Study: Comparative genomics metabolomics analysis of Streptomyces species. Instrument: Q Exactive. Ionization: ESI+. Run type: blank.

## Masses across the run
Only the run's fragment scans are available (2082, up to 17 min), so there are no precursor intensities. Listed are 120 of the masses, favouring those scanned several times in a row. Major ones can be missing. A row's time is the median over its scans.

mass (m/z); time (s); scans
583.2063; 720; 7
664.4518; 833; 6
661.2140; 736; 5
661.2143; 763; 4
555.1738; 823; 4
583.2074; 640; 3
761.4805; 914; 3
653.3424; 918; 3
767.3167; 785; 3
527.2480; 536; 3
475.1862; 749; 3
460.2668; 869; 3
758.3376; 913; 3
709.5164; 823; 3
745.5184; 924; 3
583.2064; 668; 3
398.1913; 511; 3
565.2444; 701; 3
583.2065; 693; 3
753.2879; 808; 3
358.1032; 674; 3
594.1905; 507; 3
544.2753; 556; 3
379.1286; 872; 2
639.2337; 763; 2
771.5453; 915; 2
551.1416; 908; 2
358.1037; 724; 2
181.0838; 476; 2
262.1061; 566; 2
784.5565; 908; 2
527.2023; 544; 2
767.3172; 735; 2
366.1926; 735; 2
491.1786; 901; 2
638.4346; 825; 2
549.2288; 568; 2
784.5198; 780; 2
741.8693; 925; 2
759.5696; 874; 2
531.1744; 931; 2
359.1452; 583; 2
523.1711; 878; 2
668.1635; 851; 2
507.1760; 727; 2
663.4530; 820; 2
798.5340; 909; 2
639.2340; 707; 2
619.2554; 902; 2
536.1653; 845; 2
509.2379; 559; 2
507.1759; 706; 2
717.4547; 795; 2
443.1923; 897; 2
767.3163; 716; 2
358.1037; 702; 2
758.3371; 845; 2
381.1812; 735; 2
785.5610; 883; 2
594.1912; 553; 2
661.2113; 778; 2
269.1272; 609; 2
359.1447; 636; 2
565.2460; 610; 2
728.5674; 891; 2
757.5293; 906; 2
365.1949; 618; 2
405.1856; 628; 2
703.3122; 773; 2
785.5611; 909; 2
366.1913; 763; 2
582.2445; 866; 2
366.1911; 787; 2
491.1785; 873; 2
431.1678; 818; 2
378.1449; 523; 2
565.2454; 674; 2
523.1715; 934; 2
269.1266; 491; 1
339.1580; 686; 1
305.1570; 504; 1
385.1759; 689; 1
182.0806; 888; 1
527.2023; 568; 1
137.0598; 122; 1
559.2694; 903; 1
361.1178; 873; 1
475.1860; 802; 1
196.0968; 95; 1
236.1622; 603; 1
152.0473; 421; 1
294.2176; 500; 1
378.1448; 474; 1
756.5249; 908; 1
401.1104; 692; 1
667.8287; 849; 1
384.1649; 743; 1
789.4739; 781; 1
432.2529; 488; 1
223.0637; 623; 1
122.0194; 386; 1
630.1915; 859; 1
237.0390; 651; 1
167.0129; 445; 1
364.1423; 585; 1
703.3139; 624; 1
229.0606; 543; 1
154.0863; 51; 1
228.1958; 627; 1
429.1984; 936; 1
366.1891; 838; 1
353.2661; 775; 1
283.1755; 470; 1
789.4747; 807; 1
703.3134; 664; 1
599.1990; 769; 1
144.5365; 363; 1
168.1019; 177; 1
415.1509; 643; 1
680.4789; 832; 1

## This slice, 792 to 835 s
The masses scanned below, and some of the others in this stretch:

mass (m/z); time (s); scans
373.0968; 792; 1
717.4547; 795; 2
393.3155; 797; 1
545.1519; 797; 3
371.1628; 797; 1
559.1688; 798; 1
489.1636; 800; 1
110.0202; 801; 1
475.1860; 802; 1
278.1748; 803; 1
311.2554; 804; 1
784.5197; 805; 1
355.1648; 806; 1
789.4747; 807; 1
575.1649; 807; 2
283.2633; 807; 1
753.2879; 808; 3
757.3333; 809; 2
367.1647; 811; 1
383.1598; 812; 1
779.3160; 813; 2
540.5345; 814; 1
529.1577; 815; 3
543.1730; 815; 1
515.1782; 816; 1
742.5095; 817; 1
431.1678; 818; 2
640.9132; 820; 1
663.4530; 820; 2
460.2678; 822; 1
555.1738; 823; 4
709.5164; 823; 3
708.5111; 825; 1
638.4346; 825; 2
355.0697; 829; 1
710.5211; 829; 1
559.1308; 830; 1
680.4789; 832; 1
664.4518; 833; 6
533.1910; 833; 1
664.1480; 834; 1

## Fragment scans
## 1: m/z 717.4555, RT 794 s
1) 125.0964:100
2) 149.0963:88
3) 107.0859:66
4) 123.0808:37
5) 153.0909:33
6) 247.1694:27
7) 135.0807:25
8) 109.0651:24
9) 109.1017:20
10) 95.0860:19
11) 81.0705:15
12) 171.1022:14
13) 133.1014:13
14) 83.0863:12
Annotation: Assigned product ions: 247.1694 C16H23O2+, 153.0909 C9H13O2+, 149.0963 C10H13O+, 125.0964 C8H13O+, 123.0808 C8H11O+, 107.0859 C8H11+. The ion is C41H65O10+.

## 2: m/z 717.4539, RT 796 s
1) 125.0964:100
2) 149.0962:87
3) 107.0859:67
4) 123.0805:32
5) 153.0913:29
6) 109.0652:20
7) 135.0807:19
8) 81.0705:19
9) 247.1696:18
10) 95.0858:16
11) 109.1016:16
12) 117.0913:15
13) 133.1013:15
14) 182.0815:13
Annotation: Peaks explained: 153.0913 C9H13O2+, 149.0962 C10H13O+, 125.0964 C8H13O+, 123.0805 C8H11O+, 109.0652 C7H9O+, 107.0859 C8H11+. The ion is C41H65O10+.

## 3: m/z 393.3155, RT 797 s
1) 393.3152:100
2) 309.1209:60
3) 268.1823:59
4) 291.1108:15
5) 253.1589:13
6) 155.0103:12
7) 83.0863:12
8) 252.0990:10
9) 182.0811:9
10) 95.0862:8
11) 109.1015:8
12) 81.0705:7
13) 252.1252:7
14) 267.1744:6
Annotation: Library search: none. Formula: undetermined. By mass alone: 109.1015 C8H13+, 95.0862 C7H11+, 83.0863 C6H11+, 81.0705 C6H9+.

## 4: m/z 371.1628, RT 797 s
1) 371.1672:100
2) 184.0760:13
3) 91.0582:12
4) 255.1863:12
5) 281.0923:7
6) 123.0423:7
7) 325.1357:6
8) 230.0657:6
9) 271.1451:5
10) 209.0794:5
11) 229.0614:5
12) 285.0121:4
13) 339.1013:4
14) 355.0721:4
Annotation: Likely siloxane background ion. A better scan would help confirm this.

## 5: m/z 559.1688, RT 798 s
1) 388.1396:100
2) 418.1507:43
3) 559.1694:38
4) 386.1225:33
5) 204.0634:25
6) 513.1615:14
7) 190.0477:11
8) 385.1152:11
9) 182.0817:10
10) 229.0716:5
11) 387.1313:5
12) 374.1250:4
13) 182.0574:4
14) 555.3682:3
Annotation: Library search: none. Ranked ion formulas (unconfirmed): C28H28N2NaO9+, score 0.44. Mass differences fit C2H8NO4P to 418.1507.

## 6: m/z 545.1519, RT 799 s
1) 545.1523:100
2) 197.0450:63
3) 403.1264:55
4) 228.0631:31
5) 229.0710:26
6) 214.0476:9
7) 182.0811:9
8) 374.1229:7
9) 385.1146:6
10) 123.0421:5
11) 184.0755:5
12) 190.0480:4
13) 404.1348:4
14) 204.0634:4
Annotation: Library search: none. Ranked ion formulas (unconfirmed): C24H25N4O11+, score 0.08.

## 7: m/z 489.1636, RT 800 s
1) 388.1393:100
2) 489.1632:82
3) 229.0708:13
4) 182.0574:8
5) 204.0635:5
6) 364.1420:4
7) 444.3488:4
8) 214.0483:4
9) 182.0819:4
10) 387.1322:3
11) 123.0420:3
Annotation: Assigned product ions: 229.0708 C10H13O6+, 214.0483 C10H9NNaO3+, 204.0635 C9H11NNaO3+, 182.0574 C10H9NNaO+. Likely formula C25H26N2O7 ([M+Na]+, ion C25H26N2NaO7+).

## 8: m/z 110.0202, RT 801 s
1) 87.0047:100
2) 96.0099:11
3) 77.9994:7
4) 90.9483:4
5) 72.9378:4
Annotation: Likely inorganic or metal-containing ion.

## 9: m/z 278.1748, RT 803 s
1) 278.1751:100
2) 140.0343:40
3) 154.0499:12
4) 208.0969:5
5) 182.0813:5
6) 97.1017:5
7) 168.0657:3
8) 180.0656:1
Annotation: Assigned ions: 154.0499 C7H8NO3+, 140.0343 C6H6NO3+. [M+H]+ of 2-hydroxy-6,6a,8,10-tetramethyl-6,7,8,9,10,10a-hexahydroisochromeno[4,3-c]pyridin-1-one (C16H23NO3); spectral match. c12c(ccn(O)c1=O)OC(C)C1(C)CC(C)CC(C)C21

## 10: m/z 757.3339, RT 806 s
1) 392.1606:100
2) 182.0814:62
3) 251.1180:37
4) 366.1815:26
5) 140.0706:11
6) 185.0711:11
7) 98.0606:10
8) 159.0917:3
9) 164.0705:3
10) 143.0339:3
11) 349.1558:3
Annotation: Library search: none. Ranked ion formulas (unconfirmed): C30H53N4O18+, score 0.11. By mass alone: 98.0606 C5H8NO+.

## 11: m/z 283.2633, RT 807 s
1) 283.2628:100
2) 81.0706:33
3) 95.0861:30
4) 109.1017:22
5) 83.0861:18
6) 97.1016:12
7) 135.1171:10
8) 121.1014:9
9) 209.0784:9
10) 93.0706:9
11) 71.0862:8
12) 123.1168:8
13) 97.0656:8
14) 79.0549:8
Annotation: Peaks explained: 109.1017 C8H13+, 95.0861 C7H11+, 83.0861 C6H11+, 81.0706 C6H9+. Likely formula C18H34O2 ([M+H]+, ion C18H35O2+).

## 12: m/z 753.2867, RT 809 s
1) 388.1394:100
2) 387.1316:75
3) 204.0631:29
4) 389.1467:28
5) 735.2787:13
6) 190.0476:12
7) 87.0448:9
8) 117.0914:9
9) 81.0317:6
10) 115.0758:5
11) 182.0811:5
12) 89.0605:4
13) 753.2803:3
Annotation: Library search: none. Ranked ion formulas (unconfirmed): C38H45N2O14+, score 0.53. Top candidate: [M+H]+ of C38H44N2O14. Under C38H45N2O14+: peaks explained: 735.2787 C38H43N2O13+, 389.1467 C17H25O10+, 388.1394 C20H22NO7+, 87.0448 C4H7O2+. Mass differences fit H2O to 735.2787.

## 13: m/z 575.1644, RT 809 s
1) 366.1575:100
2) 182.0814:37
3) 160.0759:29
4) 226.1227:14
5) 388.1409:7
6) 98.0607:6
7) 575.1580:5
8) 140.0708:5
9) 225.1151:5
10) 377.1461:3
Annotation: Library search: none. Ranked ion formulas (unconfirmed): C28H28N2NaO10+, score 0.10. By mass alone: 98.0607 C5H8NO+.

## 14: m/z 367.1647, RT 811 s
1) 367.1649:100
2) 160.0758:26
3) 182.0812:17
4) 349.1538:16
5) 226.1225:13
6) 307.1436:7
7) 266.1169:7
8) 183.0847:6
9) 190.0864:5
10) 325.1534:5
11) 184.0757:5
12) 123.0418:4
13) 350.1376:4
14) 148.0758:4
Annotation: Likely formula C21H22N2O4 ([M+H]+, ion C21H23N2O4+).
Structure candidates for C21H22N2O4 [M+H]+, most likely first:
23% Speradine a, CC(=O)C1=C(O)C2C3C4C(=O)N(C)c5cccc(c54)CC3C(C)(C)N2C1=O
77% other

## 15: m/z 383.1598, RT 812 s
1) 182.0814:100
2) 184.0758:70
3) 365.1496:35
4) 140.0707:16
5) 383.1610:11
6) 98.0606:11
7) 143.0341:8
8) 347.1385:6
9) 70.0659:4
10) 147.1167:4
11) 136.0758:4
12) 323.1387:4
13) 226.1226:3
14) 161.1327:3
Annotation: Fragment formulas: 365.1496 C21H21N2O4+, 184.0758 C12H10NO+, 182.0814 C9H12NO3+, 140.0707 C7H10NO2+. Formula C21H22N2O5 ([M+H]+), rings plus double bonds: 12. No structure assigned.

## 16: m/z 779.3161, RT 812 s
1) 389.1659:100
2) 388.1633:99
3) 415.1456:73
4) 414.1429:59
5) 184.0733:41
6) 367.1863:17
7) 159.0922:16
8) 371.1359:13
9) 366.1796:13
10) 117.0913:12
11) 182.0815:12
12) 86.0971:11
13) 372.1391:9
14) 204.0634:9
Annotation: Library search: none. Formula: undetermined. By mass alone: 159.0922 C10H11N2+, 117.0913 C6H13O2+, 86.0971 C5H12N+.

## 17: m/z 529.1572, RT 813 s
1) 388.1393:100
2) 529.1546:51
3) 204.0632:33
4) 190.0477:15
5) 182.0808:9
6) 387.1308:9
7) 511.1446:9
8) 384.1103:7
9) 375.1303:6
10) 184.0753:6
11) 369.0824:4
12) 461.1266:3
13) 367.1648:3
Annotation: Fragments: 511.1446 C23H18F3N8O3+, 387.1308 C17H14F3N8+, 375.1303 C16H14F3N8+. Precursor ion composition C23H20F3N8O4+; no structure assigned.

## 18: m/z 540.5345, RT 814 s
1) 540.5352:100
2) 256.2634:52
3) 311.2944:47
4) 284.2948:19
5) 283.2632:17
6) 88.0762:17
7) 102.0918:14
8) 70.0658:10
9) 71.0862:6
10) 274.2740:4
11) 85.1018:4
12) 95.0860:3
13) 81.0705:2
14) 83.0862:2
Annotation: Peaks explained: 311.2944 C20H39O2+, 284.2948 C18H38NO+, 283.2632 C18H35O2+, 256.2634 C16H34NO+, 102.0918 C5H12NO+, 88.0762 C4H10NO+. The ion is C34H70NO3+.

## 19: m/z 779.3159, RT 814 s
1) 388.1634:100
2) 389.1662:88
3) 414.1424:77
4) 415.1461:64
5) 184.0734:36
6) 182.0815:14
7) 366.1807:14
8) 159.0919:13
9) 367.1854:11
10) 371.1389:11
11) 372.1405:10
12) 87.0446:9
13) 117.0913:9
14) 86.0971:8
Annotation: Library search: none. Formula: undetermined. By mass alone: 159.0919 C10H11N2+, 117.0913 C6H13O2+, 87.0446 C4H7O2+, 86.0971 C5H12N+.

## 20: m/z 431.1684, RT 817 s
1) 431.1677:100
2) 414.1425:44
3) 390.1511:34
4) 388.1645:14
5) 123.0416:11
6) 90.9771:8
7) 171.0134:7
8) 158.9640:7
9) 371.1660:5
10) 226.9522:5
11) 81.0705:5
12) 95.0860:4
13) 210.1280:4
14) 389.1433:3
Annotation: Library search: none. Formula: undetermined. Mass differences fit NH3 to 414.1425, HNCO to 388.1645. By mass alone: 95.0860 C7H11+, 81.0705 C6H9+.

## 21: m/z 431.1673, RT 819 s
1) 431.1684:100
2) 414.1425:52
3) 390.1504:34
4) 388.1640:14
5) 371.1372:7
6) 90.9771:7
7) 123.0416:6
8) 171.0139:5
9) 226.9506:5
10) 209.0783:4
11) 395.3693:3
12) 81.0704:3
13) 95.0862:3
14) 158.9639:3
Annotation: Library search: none. Formula: undetermined. Mass differences fit NH3 to 414.1425. By mass alone: 95.0862 C7H11+, 81.0704 C6H9+.

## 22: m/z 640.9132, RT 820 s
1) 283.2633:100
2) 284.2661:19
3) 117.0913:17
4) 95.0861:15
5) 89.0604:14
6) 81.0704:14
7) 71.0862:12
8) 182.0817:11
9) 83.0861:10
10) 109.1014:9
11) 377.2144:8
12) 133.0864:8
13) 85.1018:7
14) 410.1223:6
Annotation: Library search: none. Formula: undetermined. By mass alone: 117.0913 C6H13O2+, 95.0861 C7H11+, 89.0604 C4H9O2+, 81.0704 C6H9+, 71.0862 C5H11+.

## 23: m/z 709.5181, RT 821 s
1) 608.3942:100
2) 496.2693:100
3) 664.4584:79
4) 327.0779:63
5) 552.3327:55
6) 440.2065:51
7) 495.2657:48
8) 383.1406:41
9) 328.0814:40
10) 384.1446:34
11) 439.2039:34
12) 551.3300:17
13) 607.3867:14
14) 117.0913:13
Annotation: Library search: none. Formula: undetermined. By mass alone: 117.0913 C6H13O2+.

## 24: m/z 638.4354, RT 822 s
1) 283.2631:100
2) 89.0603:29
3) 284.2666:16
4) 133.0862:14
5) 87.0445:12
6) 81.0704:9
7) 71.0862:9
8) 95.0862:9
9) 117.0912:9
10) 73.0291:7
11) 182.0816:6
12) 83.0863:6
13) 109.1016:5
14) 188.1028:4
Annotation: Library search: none. Formula: undetermined. By mass alone: 133.0862 C6H13O3+, 89.0603 C4H9O2+, 87.0445 C4H7O2+, 81.0704 C6H9+, 71.0862 C5H11+.

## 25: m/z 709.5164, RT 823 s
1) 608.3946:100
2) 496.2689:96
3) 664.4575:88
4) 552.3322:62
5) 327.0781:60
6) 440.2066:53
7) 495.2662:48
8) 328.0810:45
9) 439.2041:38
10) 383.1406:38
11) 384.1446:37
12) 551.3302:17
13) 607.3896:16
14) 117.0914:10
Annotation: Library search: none. Formula: undetermined. By mass alone: 117.0914 C6H13O2+.

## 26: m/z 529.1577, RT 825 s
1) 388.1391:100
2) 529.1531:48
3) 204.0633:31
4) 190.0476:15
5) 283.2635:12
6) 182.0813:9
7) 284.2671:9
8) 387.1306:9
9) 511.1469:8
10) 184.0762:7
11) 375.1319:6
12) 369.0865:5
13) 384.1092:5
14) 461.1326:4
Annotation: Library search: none. Ranked ion formulas (unconfirmed): C27H26N2NaO8+, score 0.42. Mass differences fit C2H8NO4P to 388.1391.

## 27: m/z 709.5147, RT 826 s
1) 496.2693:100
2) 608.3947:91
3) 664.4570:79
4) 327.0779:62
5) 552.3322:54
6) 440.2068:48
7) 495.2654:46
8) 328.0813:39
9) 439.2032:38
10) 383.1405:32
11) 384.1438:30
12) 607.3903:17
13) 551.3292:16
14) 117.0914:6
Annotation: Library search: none. Formula: undetermined. Mass differences fit C2H7N to 664.4570. By mass alone: 117.0914 C6H13O2+.

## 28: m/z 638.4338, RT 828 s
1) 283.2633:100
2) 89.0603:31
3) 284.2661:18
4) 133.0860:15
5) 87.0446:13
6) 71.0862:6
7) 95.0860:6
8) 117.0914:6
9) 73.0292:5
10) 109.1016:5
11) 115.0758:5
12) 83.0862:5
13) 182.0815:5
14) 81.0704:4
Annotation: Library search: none. Formula: undetermined. By mass alone: 133.0860 C6H13O3+, 95.0860 C7H11+, 89.0603 C4H9O2+, 87.0446 C4H7O2+, 71.0862 C5H11+.

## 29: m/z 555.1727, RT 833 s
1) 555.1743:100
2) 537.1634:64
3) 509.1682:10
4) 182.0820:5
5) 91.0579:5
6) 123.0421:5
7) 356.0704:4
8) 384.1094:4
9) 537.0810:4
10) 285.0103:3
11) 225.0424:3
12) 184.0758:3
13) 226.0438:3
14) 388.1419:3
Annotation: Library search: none. Formula: undetermined. Mass differences fit H2O to 537.1634, CH2O2 to 509.1682.

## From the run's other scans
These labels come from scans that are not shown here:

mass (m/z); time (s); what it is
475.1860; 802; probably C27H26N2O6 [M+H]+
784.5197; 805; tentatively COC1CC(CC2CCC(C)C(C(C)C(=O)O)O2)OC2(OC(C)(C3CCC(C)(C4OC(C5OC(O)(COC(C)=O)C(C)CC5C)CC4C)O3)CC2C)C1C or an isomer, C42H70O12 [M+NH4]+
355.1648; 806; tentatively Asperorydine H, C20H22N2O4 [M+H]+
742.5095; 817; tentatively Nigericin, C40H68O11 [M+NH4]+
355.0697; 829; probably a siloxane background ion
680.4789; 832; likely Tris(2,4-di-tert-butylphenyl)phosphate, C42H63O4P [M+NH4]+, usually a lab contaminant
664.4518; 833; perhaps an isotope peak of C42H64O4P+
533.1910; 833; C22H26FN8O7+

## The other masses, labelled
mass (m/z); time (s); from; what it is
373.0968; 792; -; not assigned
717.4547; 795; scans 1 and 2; C41H65O10+
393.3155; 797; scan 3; not assigned
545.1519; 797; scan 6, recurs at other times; not assigned (perhaps background, or a peak's tail)
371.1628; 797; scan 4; probably a siloxane background ion
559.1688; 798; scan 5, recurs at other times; not assigned (perhaps background, or a peak's tail)
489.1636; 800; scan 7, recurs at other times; probably C25H26N2O7 [M+Na]+ (perhaps background, or a peak's tail)
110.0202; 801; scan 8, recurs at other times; probably an inorganic or metal-containing ion (perhaps background, or a peak's tail)
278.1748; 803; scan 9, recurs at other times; putatively 2-hydroxy-6,6a,8,10-tetramethyl-6,7,8,9,10,10a-hexahydroisochromeno[4,3-c]pyridin-1-one, C16H23NO3 [M+H]+ (perhaps background, or a peak's tail)
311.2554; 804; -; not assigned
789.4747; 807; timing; probably [M+Na]+ of the molecule that gives 784.5197 (C42H70O12)
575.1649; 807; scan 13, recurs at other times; not assigned (perhaps background, or a peak's tail)
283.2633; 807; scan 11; probably C18H34O2 [M+H]+
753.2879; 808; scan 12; not assigned
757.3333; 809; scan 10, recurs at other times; not assigned (perhaps background, or a peak's tail)
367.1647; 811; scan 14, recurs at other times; probably C21H22N2O4 [M+H]+ (perhaps background, or a peak's tail)
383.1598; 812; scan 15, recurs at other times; probably C21H22N2O5 [M+H]+ (perhaps background, or a peak's tail)
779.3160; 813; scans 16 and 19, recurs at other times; not assigned (perhaps background, or a peak's tail)
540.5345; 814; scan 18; C34H70NO3+
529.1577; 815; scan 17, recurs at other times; C23H20F3N8O4+ (perhaps background, or a peak's tail)
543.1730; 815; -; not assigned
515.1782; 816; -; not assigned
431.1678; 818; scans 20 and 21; not assigned
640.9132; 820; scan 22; not assigned
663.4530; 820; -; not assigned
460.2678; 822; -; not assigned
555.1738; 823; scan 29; not assigned
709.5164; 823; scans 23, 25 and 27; not assigned
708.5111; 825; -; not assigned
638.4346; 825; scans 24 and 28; not assigned
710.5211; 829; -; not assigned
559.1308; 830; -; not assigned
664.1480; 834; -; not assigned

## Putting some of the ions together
- At 805 s, 2 masses probably come from one molecule, tentatively COC1CC(CC2CCC(C)C(C(C)C(=O)O)O2)OC2(OC(C)(C3CCC(C)(C4OC(C5OC(O)(COC(C)=O)C(C)CC5C)CC4C)O3)CC2C)C1C or an isomer (C42H70O12): 784.5197 [M+NH4]+ and 789.4747 [M+Na]+.